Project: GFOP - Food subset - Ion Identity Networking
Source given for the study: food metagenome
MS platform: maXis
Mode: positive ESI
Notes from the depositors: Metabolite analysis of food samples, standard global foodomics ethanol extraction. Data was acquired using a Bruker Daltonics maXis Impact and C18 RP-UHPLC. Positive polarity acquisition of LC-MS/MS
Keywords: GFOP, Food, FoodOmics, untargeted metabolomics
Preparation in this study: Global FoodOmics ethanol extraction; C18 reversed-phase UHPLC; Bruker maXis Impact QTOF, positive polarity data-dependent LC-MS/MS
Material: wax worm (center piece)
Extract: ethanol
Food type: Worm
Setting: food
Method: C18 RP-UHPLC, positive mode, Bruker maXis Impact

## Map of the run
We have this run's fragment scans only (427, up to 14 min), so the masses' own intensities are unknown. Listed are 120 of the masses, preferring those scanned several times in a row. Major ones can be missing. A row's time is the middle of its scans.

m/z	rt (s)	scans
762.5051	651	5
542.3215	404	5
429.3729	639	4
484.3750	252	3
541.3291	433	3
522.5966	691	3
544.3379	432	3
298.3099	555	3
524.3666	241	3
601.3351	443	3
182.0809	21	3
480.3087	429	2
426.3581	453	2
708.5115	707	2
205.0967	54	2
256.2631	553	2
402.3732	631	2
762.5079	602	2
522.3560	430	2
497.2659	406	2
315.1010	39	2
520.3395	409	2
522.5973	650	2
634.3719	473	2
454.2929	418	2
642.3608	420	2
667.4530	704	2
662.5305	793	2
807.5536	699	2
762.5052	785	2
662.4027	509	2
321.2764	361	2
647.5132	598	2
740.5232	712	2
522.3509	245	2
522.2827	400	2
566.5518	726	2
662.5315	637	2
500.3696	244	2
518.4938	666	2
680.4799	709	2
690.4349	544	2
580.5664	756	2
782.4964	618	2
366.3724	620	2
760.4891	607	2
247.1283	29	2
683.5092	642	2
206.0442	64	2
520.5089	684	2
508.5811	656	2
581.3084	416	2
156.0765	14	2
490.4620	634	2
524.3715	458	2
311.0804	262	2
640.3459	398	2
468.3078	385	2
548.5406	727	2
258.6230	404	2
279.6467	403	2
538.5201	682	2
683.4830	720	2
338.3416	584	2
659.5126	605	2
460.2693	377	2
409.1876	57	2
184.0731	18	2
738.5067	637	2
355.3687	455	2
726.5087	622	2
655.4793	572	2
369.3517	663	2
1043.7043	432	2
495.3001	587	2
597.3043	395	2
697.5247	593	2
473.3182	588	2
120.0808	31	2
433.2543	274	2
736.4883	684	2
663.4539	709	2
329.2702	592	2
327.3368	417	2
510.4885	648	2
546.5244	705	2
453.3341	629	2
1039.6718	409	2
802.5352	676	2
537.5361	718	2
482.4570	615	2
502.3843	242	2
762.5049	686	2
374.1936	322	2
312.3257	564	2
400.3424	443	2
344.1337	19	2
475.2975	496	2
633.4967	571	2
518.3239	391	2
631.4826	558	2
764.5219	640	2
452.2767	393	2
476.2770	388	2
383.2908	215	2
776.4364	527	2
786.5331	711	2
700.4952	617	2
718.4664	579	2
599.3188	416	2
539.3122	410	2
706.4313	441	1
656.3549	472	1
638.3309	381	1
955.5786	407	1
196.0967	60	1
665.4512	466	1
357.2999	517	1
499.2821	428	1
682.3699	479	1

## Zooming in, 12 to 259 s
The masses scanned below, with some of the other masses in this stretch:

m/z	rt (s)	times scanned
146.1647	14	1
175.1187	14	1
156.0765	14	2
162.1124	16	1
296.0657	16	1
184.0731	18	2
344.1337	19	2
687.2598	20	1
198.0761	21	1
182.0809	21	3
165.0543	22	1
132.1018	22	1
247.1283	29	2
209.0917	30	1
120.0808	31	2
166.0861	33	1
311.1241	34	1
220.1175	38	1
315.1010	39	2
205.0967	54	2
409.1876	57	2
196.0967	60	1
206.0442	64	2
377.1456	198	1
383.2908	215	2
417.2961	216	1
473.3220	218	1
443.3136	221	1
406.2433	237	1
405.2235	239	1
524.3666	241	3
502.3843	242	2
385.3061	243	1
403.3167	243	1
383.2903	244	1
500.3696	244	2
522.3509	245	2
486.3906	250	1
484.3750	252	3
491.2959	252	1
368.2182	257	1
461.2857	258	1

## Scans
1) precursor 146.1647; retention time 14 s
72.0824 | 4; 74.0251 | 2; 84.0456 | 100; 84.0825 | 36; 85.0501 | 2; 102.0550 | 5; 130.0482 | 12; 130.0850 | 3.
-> Best ion formula, uncertain: C7H20N3+. The call may need more than this one scan. Much of the strong signal is not assigned to this ion.

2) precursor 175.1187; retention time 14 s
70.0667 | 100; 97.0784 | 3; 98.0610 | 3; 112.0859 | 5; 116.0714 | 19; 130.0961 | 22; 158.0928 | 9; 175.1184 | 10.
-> Best ion formula, uncertain: C6H15N4O2+. The call may need more than this one scan. Much of the strong signal is not assigned to this ion.

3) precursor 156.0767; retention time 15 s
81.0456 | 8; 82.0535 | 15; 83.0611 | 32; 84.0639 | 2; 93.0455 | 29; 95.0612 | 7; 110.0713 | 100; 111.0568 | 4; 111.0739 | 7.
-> Putatively histidine (C6H9N3O2, [M+H]+): NC(Cc1cnc[nH]1)C(=O)O. (Organic acids and derivatives / Carboxylic acids and derivatives).
Fragment ions:
  81.0456 = C4H5N2+ (*Cc1cnc[nH]1)
  83.0611 = C4H7N2+ (*Cc1cnc[nH]1)
  93.0455 = C5H5N2+ (CH5NO2 lost)
  95.0612 = C5H7N2+ (CH3NO2 lost)
  110.0713 = C5H8N3+ histidine immonium

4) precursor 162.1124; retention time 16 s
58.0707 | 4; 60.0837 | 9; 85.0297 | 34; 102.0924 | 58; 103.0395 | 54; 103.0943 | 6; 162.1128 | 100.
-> Best ion formula, uncertain: C7H16NO3+. This scan alone may not settle the call.
Fragment ions:
  102.0924 = C5H12NO+ (C2H4O2 lost)
  103.0395 = C4H7O3+ (C3H9N lost)
  162.1128 = C7H16NO3+ (precursor)

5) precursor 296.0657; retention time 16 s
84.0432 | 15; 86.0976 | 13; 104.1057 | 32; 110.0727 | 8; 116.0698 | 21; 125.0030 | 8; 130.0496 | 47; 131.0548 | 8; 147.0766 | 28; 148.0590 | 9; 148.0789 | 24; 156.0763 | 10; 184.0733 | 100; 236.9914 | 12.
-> [M+K]+ of C8H20NO6P; best candidate, uncertain: Glycero-3-phosphocholine, C[N+](C)(C)CCOP(=O)([O-])OCC(O)CO. This ion alone may not settle the call.
Fragment ions:
  116.0698 = C5H10NO2+
  130.0496 = C5H8NO3+

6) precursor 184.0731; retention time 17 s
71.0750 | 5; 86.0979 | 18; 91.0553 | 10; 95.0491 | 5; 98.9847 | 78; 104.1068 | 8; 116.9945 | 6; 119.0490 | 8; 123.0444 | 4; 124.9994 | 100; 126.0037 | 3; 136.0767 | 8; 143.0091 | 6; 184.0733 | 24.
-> Level 3: C5H15NO4P | [M]+ | Phosphocholine or isomer | O=P(O)(O)OCC[N+](C)(C)C. Belongs to Organonitrogen compounds.
Fragment ions:
  98.9847 = H4O4P+ (C5H11N lost)
  104.1068 = C5H14NO+ (HPO3 lost)
  124.9994 = C2H6O4P+ (C3H9N lost)
  184.0733 = C5H15NO4P+ (precursor)

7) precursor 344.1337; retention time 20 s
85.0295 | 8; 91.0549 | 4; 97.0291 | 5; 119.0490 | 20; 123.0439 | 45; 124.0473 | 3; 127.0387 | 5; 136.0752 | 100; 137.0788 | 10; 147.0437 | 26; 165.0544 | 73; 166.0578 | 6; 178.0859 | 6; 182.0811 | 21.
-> Likely formula C15H21NO8 ([M+H]+, ion C15H22NO8+). Likely class: Carboxylic acids and derivatives.
Possible structures for C15H21NO8 [M+H]+ (probability):
  O=C(O)C(Cc1ccc(O)cc1)NC1OC(CO)C(O)C(O)C1O 0.43
  beta-Glucopyranosyl-O-tyrosine, NC(Cc1ccc(OC2OC(CO)C(O)C(O)C2O)cc1)C(=O)O 0.17
  something else 0.40
Fragment ions:
  97.0291 = C5H5O2+
  119.0490 = C8H7O+
  123.0439 = C7H7O2+
  127.0387 = C6H7O3+
  136.0752 = C8H10NO+
  147.0437 = C9H7O2+
  165.0544 = C9H9O3+
  178.0859 = C10H12NO2+
  182.0811 = C9H12NO3+

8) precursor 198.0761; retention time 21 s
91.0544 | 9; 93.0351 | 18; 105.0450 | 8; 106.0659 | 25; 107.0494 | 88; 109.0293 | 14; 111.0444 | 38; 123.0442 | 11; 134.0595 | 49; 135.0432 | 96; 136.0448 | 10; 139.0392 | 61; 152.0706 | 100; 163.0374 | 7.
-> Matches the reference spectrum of dopa. Formula C9H11NO4, ion [M+H]+, structure NC(Cc1ccc(O)c(O)c1)C(=O)O. Belongs to Organic acids and derivatives > Carboxylic acids and derivatives.
Fragment ions:
  91.0544 = C7H7+ benzyl/tropylium
  106.0659 = C7H8N+ (C2H4O4 lost)
  107.0494 = C7H7O+ hydroxybenzyl
  111.0444 = C6H7O2+ (*c1ccc(O)c(O)c1)
  134.0595 = C8H8NO+ (CH2O2 + H2O lost)
  139.0392 = C7H7O3+ (C2H5NO lost)
  152.0706 = C8H10NO2+ (CH2O2 lost)

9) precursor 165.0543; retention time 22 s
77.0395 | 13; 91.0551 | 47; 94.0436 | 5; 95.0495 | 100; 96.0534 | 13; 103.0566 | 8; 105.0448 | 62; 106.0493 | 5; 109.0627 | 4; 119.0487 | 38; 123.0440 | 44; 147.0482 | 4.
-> Composition C9H9O3+; not identified further.
Fragment ions:
  77.0395 = C6H5+ (C3H4O3 lost)
  91.0551 = C7H7+ (C2H2O3 lost)
  95.0495 = C6H7O+ (C3H2O2 lost)
  119.0487 = C8H7O+ (CH2O2 lost)
  123.0440 = C7H7O2+ (C2H2O lost)

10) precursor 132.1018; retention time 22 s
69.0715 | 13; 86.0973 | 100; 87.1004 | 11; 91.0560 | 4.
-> [M+H]+ of C6H13NO2; a weak lead is Leucine, CC(C)CC(N)C(=O)O or something close to it. Likely class: Carboxylic acids and derivatives.
Fragment ions:
  86.0973 = C5H12N+ (CH2O2 lost)

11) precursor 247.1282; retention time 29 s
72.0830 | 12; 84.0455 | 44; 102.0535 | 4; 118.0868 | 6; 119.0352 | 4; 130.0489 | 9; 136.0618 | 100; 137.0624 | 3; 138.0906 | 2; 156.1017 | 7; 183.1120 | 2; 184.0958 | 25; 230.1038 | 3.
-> Best ion formula, uncertain: C10H19N2O5+. This scan alone may not settle the call.

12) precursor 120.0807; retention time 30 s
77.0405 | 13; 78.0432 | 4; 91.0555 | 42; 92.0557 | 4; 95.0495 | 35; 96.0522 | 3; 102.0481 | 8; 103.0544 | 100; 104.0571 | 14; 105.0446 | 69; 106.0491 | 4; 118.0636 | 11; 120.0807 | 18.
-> Composition C8H10N+; not identified further. This scan alone may not settle the call.

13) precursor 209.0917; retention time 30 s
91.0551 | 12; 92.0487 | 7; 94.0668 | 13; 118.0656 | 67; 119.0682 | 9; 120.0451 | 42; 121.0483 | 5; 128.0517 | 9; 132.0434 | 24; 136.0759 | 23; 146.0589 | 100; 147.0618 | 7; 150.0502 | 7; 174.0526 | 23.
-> Best ion formula, uncertain: C10H13N2O3+. This ion alone may not settle the call.

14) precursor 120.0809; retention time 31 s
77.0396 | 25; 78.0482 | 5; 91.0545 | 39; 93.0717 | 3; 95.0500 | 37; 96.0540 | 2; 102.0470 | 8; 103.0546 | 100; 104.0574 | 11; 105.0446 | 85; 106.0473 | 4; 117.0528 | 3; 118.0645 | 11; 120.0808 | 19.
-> Composition C8H10N+; not identified further. This scan alone may not settle the call.
Fragment ions:
  77.0396 = C6H5+ (C2H5N lost)
  91.0545 = C7H7+ (CH3N lost)
  103.0546 = C8H7+ (NH3 lost)
  120.0808 = C8H10N+ (precursor)

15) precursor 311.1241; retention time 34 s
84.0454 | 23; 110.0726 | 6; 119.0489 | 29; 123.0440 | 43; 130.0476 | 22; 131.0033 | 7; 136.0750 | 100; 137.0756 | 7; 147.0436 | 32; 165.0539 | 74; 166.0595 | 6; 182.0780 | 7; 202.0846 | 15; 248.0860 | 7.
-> Glutamyltyrosine, C14H18N2O6, [M+H]+, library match (level 2). SMILES NC(CCC(=O)NC(Cc1ccc(O)cc1)C(=O)O)C(=O)O. Belongs to Organic acids and derivatives / Carboxylic acids and derivatives.
Fragment ions:
  84.0454 = C4H6NO+
  119.0489 = C8H7O+
  123.0440 = C7H7O2+
  136.0750 = C8H10NO+ tyrosine immonium
  147.0436 = C9H7O2+
  165.0539 = C9H9O3+ (*C(Cc1ccc(O)cc1)C(=O)O)

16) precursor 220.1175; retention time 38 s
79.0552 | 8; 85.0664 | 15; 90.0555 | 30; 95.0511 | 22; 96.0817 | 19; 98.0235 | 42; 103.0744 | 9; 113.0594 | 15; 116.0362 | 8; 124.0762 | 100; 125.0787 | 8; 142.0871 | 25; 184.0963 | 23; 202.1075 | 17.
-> Formula C9H17NO5, ion [M+H]+. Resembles pantothenic acid (OCC(C)(C)C(O)C(=O)NCCC(=O)O) but not peak for peak; possibly an isomer. Class: Organooxygen compounds.
Fragment ions:
  79.0552 = C6H7+
  90.0555 = C3H8NO2+
  96.0817 = C6H10N+
  98.0235 = C4H4NO2+
  113.0594 = C6H9O2+
  124.0762 = C7H10NO+
  142.0871 = C7H12NO2+ (C2H6O3 lost)
  184.0963 = C9H14NO3+ (2 H2O lost)
  202.1075 = C9H16NO4+ (H2O lost)

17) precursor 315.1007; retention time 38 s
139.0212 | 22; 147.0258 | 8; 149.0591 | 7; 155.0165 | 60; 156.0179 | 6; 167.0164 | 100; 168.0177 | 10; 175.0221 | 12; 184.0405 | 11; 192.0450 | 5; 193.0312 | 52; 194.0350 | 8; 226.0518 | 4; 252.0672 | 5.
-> Best ion formula, uncertain: C13H19N2O5S+.
Possible structures for C13H18N2O5S [M+H]+ (probability):
  CC(=O)NCCc1cc(O)c(O)c(SCC(N)C(=O)O)c1 (in silico) 0.15
  something else 0.85
Fragment ions:
  139.0212 = C7H7OS+
  147.0258 = C9H7S+
  149.0591 = C9H9O2+
  155.0165 = C7H7O2S+
  167.0164 = C8H7O2S+
  175.0221 = C10H7OS+
  193.0312 = C10H9O2S+

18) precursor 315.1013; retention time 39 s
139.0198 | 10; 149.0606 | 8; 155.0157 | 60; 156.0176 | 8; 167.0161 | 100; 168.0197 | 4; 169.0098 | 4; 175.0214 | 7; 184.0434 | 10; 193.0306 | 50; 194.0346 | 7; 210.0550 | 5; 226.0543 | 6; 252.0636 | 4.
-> Best ion formula, uncertain: C13H19N2O5S+.
Possible structures for C13H18N2O5S [M+H]+ (probability):
  CC(=O)NCCc1cc(O)c(O)c(SCC(N)C(=O)O)c1 (in silico) 0.15
  something else 0.85
Fragment ions:
  149.0606 = C9H9O2+
  155.0157 = C7H7O2S+
  167.0161 = C8H7O2S+
  175.0214 = C10H7OS+
  184.0434 = C8H10NO2S+
  210.0550 = C13H8NO2+
  226.0543 = C10H12NO3S+ (C3H7NO2 lost)

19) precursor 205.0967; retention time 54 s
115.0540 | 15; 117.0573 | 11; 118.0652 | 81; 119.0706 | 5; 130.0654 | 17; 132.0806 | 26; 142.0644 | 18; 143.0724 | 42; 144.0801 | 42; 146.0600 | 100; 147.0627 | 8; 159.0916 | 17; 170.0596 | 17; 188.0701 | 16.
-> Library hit: Tryptophan; C11H12N2O2; [M+H]+; NC(Cc1c[nH]c2ccccc12)C(=O)O. Class: Organoheterocyclic compounds > Indoles and derivatives.
Fragment ions:
  115.0540 = C9H7+ (C2H6N2O2 lost)
  117.0573 = C8H7N+•
  118.0652 = C8H8N+ (*c1c[nH]c2ccccc12)
  130.0654 = C9H8N+ indolylmethyl (quinolinium)
  132.0806 = C9H10N+ (*Cc1c[nH]c2ccccc12)
  142.0644 = C10H8N+ (CH5NO2 lost)
  143.0724 = C10H9N+•
  144.0801 = C10H10N+ (CH3NO2 lost)
  146.0600 = C9H8NO+ (C2H5NO lost)
  159.0916 = C10H11N2+ tryptophan immonium
  170.0596 = C11H8NO+ (H2O + NH3 lost)
  188.0701 = C11H10NO2+ (NH3 lost)

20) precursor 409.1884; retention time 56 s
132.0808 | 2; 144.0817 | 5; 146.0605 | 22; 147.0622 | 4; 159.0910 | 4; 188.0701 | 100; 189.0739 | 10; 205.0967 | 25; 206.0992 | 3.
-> Comes out with scan 19, and together they fit one molecule, C11H12N2O2, as [M+H]+ there and [2M+H]+ here. The ion is then C22H25N4O4+.
Fragment ions:
  144.0817 = C10H10N+
  146.0605 = C9H8NO+
  159.0910 = C10H11N2+
  188.0701 = C11H10NO2+
  205.0967 = C11H13N2O2+

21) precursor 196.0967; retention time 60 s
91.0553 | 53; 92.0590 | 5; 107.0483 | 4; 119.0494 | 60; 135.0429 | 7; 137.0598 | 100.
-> Composition C10H14NO3+; not identified further. Likely class: Phenols.
Fragment ions:
  107.0483 = C7H7O+ (C3H7NO2 lost)
  119.0494 = C8H7O+ (C2H7NO2 lost)
  137.0598 = C8H9O2+ (C2H5NO lost)

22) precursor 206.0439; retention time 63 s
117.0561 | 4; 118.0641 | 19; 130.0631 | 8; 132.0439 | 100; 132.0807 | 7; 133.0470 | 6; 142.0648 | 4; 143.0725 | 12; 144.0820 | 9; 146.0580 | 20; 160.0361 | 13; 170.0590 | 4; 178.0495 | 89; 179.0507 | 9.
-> Likely formula C10H7NO4 ([M+H]+, ion C10H8NO4+).
Possible structures for C10H7NO4 [M+H]+ (probability):
  xanthurenic acid, O=C(O)c1cc(O)c2cccc(O)c2n1 0.23
  3-hydroxykynurenic acid, O=C(O)c1[nH]c2ccccc2c(=O)c1O 0.03
  something else 0.74
Fragment ions:
  132.0439 = C8H6NO+ (C2H2O3 lost)
  178.0495 = C9H8NO3+ (CO lost)

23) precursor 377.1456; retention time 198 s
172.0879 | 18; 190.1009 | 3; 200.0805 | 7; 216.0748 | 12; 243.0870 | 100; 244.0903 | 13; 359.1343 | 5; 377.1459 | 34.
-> [M+H]+, C17H20N4O6, Cc1cc2nc3c(O)nc(=O)nc-3n(CC(O)C(O)C(O)CO)c2cc1C, Riboflavin [level 2]. Belongs to Organoheterocyclic compounds > Pteridines and derivatives.
Fragment ions:
  172.0879 = C10H10N3+
  216.0748 = C8H12N2O5+•
  359.1343 = C17H19N4O5+ (H2O lost)
  377.1459 = C17H21N4O6+ (precursor)

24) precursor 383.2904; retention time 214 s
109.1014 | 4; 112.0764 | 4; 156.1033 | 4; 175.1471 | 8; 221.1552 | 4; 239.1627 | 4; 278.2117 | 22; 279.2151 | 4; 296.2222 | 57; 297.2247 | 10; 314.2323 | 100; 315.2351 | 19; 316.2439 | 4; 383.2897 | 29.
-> Tentative formulas, best first: C21H39N2O4+, score 0.57. The first would be C21H38N2O4 as [M+H]+. Under C21H39N2O4+: assigned product ions: 314.2323 C17H32NO4+, 296.2222 C17H30NO3+, 278.2117 C17H28NO2+. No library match.

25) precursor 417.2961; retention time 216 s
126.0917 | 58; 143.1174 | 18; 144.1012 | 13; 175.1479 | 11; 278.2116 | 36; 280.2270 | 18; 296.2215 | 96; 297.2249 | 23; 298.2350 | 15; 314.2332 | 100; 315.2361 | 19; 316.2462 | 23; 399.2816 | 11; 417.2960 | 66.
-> Best ion formula, uncertain: C21H41N2O6+.
Fragment ions:
  126.0917 = C7H12NO+
  143.1174 = C7H15N2O+
  144.1012 = C7H14NO2+
  175.1479 = C13H19+
  280.2270 = C17H30NO2+
  296.2215 = C17H30NO3+
  314.2332 = C17H32NO4+
  417.2960 = C21H41N2O6+ (precursor)

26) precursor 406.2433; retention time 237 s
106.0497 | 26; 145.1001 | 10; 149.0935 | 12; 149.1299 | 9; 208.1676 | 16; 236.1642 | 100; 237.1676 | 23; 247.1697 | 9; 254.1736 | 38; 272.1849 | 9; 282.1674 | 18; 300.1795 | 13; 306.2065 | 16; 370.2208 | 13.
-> Fragments with one fitting formula: 106.0497 C3H8NO3+. No confident formula. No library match.

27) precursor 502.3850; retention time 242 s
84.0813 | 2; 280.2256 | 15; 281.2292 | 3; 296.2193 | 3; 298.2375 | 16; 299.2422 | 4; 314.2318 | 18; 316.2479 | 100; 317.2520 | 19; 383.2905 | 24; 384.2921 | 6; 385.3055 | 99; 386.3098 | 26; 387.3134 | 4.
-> Tentative formulas, best first: C26H52N3O6+, score 0.30. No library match.

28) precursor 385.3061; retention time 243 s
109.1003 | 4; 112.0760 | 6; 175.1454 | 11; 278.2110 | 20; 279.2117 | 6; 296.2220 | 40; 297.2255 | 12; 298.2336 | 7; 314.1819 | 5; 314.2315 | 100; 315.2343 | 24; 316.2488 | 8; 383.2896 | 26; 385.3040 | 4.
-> Tentative formulas, best first: C21H41N2O4+, score 0.53. The first would be C21H40N2O4 as [M+H]+. Under C21H41N2O4+: peaks explained: 316.2488 C17H34NO4+, 314.2315 C17H32NO4+, 296.2220 C17H30NO3+, 112.0760 C6H10NO+. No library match.

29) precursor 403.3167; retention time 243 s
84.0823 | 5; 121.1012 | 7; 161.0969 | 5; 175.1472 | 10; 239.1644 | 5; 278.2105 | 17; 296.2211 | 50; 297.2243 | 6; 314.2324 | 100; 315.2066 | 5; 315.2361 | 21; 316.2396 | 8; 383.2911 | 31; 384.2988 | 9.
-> Fragments with one fitting formula: 121.1012 C9H13+. Tentative formulas, best first: C21H43N2O5+, score 0.24. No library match.

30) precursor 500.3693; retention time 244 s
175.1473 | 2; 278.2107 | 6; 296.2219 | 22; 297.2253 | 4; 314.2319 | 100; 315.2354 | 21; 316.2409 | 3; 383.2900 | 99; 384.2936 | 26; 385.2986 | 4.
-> Tentative formulas, best first: C26H50N3O6+, score 0.26. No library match.

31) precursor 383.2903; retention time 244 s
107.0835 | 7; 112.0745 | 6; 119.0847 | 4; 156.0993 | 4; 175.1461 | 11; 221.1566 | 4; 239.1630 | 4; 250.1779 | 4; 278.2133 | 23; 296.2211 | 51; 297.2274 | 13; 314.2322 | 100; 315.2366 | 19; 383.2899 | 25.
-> Tentative formulas, best first: C21H39N2O4+, score 0.31. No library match.

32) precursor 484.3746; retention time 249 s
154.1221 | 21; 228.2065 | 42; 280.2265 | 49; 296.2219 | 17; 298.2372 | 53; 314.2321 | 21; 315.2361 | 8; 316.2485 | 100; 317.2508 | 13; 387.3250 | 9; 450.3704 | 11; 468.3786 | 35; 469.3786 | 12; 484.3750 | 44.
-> Tentative formulas, best first: C26H50N3O5+, score 0.66. The first would be C26H49N3O5 as [M+H]+. Under C26H50N3O5+: assigned ions: 316.2485 C17H34NO4+, 314.2321 C17H32NO4+, 298.2372 C17H32NO3+, 296.2219 C17H30NO3+, 280.2265 C17H30NO2+, 228.2065 C12H26N3O+, 154.1221 C9H16NO+. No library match.

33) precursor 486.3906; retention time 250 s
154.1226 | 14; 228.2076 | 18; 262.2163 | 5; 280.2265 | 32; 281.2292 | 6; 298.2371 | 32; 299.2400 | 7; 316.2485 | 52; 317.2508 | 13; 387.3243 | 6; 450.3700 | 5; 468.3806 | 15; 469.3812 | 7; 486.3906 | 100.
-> Formula only (level 4): C26H51N3O5, [M+H]+.
Fragment ions:
  154.1226 = C9H16NO+
  228.2076 = C12H26N3O+
  262.2163 = C17H28NO+
  280.2265 = C17H30NO2+
  298.2371 = C17H32NO3+
  316.2485 = C17H34NO4+
  387.3243 = C24H41N3O+•
  450.3700 = C26H48N3O3+ (2 H2O lost)
  468.3806 = C26H50N3O4+ (H2O lost)
  486.3906 = C26H52N3O5+ (precursor)

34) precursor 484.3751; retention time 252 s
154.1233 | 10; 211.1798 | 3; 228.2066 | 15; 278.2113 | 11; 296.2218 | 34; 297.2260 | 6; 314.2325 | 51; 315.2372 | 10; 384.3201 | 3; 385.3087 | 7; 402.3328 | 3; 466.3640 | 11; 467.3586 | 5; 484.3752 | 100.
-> Neutral losses: H2O to 466.3640. Fragments with one fitting formula: 154.1233 C9H16NO+. Tentative formulas, best first: C26H50N3O5+, score 0.42. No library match.

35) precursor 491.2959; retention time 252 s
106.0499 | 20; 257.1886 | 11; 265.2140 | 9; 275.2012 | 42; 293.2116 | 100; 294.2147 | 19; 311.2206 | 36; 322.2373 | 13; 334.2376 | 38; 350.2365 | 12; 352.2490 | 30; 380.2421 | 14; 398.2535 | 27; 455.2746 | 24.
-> Neutral losses: 2 H2O to 455.2746. Fragments with one fitting formula: 106.0499 C3H8NO3+. No confident formula. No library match.

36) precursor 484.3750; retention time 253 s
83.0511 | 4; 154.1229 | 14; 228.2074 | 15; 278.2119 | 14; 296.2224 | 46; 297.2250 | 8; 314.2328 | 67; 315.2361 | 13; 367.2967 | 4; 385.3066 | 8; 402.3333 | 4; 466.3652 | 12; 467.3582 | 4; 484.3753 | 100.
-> Best formula C26H49N3O5 as [M+H]+; not identified further.
Fragment ions:
  154.1229 = C9H16NO+
  228.2074 = C12H26N3O+
  278.2119 = C17H28NO2+
  296.2224 = C17H30NO3+
  314.2328 = C17H32NO4+
  367.2967 = C21H39N2O3+
  385.3066 = C21H41N2O4+ (C5H9NO lost)
  402.3333 = C21H44N3O4+ (C5H6O lost)
  466.3652 = C26H48N3O4+ (H2O lost)
  484.3753 = C26H50N3O5+ (precursor)

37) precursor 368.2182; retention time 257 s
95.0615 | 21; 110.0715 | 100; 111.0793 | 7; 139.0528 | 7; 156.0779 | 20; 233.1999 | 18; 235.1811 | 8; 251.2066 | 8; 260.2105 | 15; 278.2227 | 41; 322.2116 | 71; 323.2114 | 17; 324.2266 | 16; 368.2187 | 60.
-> Likely formula C18H29N3O5 ([M+H]+, ion C18H30N3O5+). Likely class: Carboxylic acids and derivatives.
Possible structures for C18H29N3O5 [M+H]+ (probability):
  O=C(O)CCCCCCCCCCC(=O)NC(Cc1cnc[nH]1)C(=O)O (in silico) 0.18
  something else 0.82
Fragment ions:
  110.0715 = C5H8N3+
  235.1811 = C14H23N2O+
  278.2227 = C16H28N3O+ (C2H2O4 lost)
  322.2116 = C17H28N3O3+ (CH2O2 lost)
  368.2187 = C18H30N3O5+ (precursor)

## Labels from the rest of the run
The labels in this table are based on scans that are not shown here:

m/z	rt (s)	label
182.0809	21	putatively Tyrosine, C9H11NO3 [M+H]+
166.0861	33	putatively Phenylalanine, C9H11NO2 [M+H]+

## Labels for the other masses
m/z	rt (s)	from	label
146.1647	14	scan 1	tentatively C7H20N3+ (the spectrum may be mixed)
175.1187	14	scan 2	tentatively C6H15N4O2+ (the spectrum may be mixed)
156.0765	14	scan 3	putatively histidine, C6H9N3O2 [M+H]+
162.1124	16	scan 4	tentatively C7H16NO3+
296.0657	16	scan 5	tentatively Glycero-3-phosphocholine, C8H20NO6P [M+K]+
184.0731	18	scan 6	tentatively Phosphocholine or an isomer, C5H15NO4P [M]+
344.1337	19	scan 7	probably C15H21NO8 [M+H]+
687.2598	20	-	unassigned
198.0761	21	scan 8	putatively dopa, C9H11NO4 [M+H]+
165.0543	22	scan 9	C9H9O3+
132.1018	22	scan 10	tentatively Leucine or an isomer, C6H13NO2 [M+H]+
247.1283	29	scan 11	tentatively C10H19N2O5+
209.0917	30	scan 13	tentatively C10H13N2O3+
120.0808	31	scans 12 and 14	probably C8H10N+
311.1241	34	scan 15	putatively Glutamyltyrosine, C14H18N2O6 [M+H]+
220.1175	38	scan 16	tentatively pantothenic acid or an isomer, C9H17NO5 [M+H]+
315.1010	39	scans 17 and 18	tentatively C13H19N2O5S+
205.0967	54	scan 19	putatively Tryptophan, C11H12N2O2 [M+H]+
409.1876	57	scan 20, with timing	probably [2M+H]+ of the molecule that gives 205.0967 (putatively Tryptophan)
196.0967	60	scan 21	C10H14NO3+
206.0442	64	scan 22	probably C10H7NO4 [M+H]+
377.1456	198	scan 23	putatively Riboflavin, C17H20N4O6 [M+H]+
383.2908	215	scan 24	unassigned
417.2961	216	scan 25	tentatively C21H41N2O6+
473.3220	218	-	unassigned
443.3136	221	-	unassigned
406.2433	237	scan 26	unassigned
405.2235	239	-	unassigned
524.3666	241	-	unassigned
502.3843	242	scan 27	unassigned
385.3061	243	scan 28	unassigned
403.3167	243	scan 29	unassigned
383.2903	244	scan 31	unassigned
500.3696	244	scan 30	unassigned
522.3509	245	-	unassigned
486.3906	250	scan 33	probably C26H51N3O5 [M+H]+
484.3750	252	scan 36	probably C26H49N3O5 [M+H]+
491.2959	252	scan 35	unassigned
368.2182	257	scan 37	probably C18H29N3O5 [M+H]+
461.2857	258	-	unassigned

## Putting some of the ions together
- At 54 s, 2 masses probably come from one molecule, putatively Tryptophan (C11H12N2O2): 205.0967 [M+H]+ and 409.1876 [2M+H]+.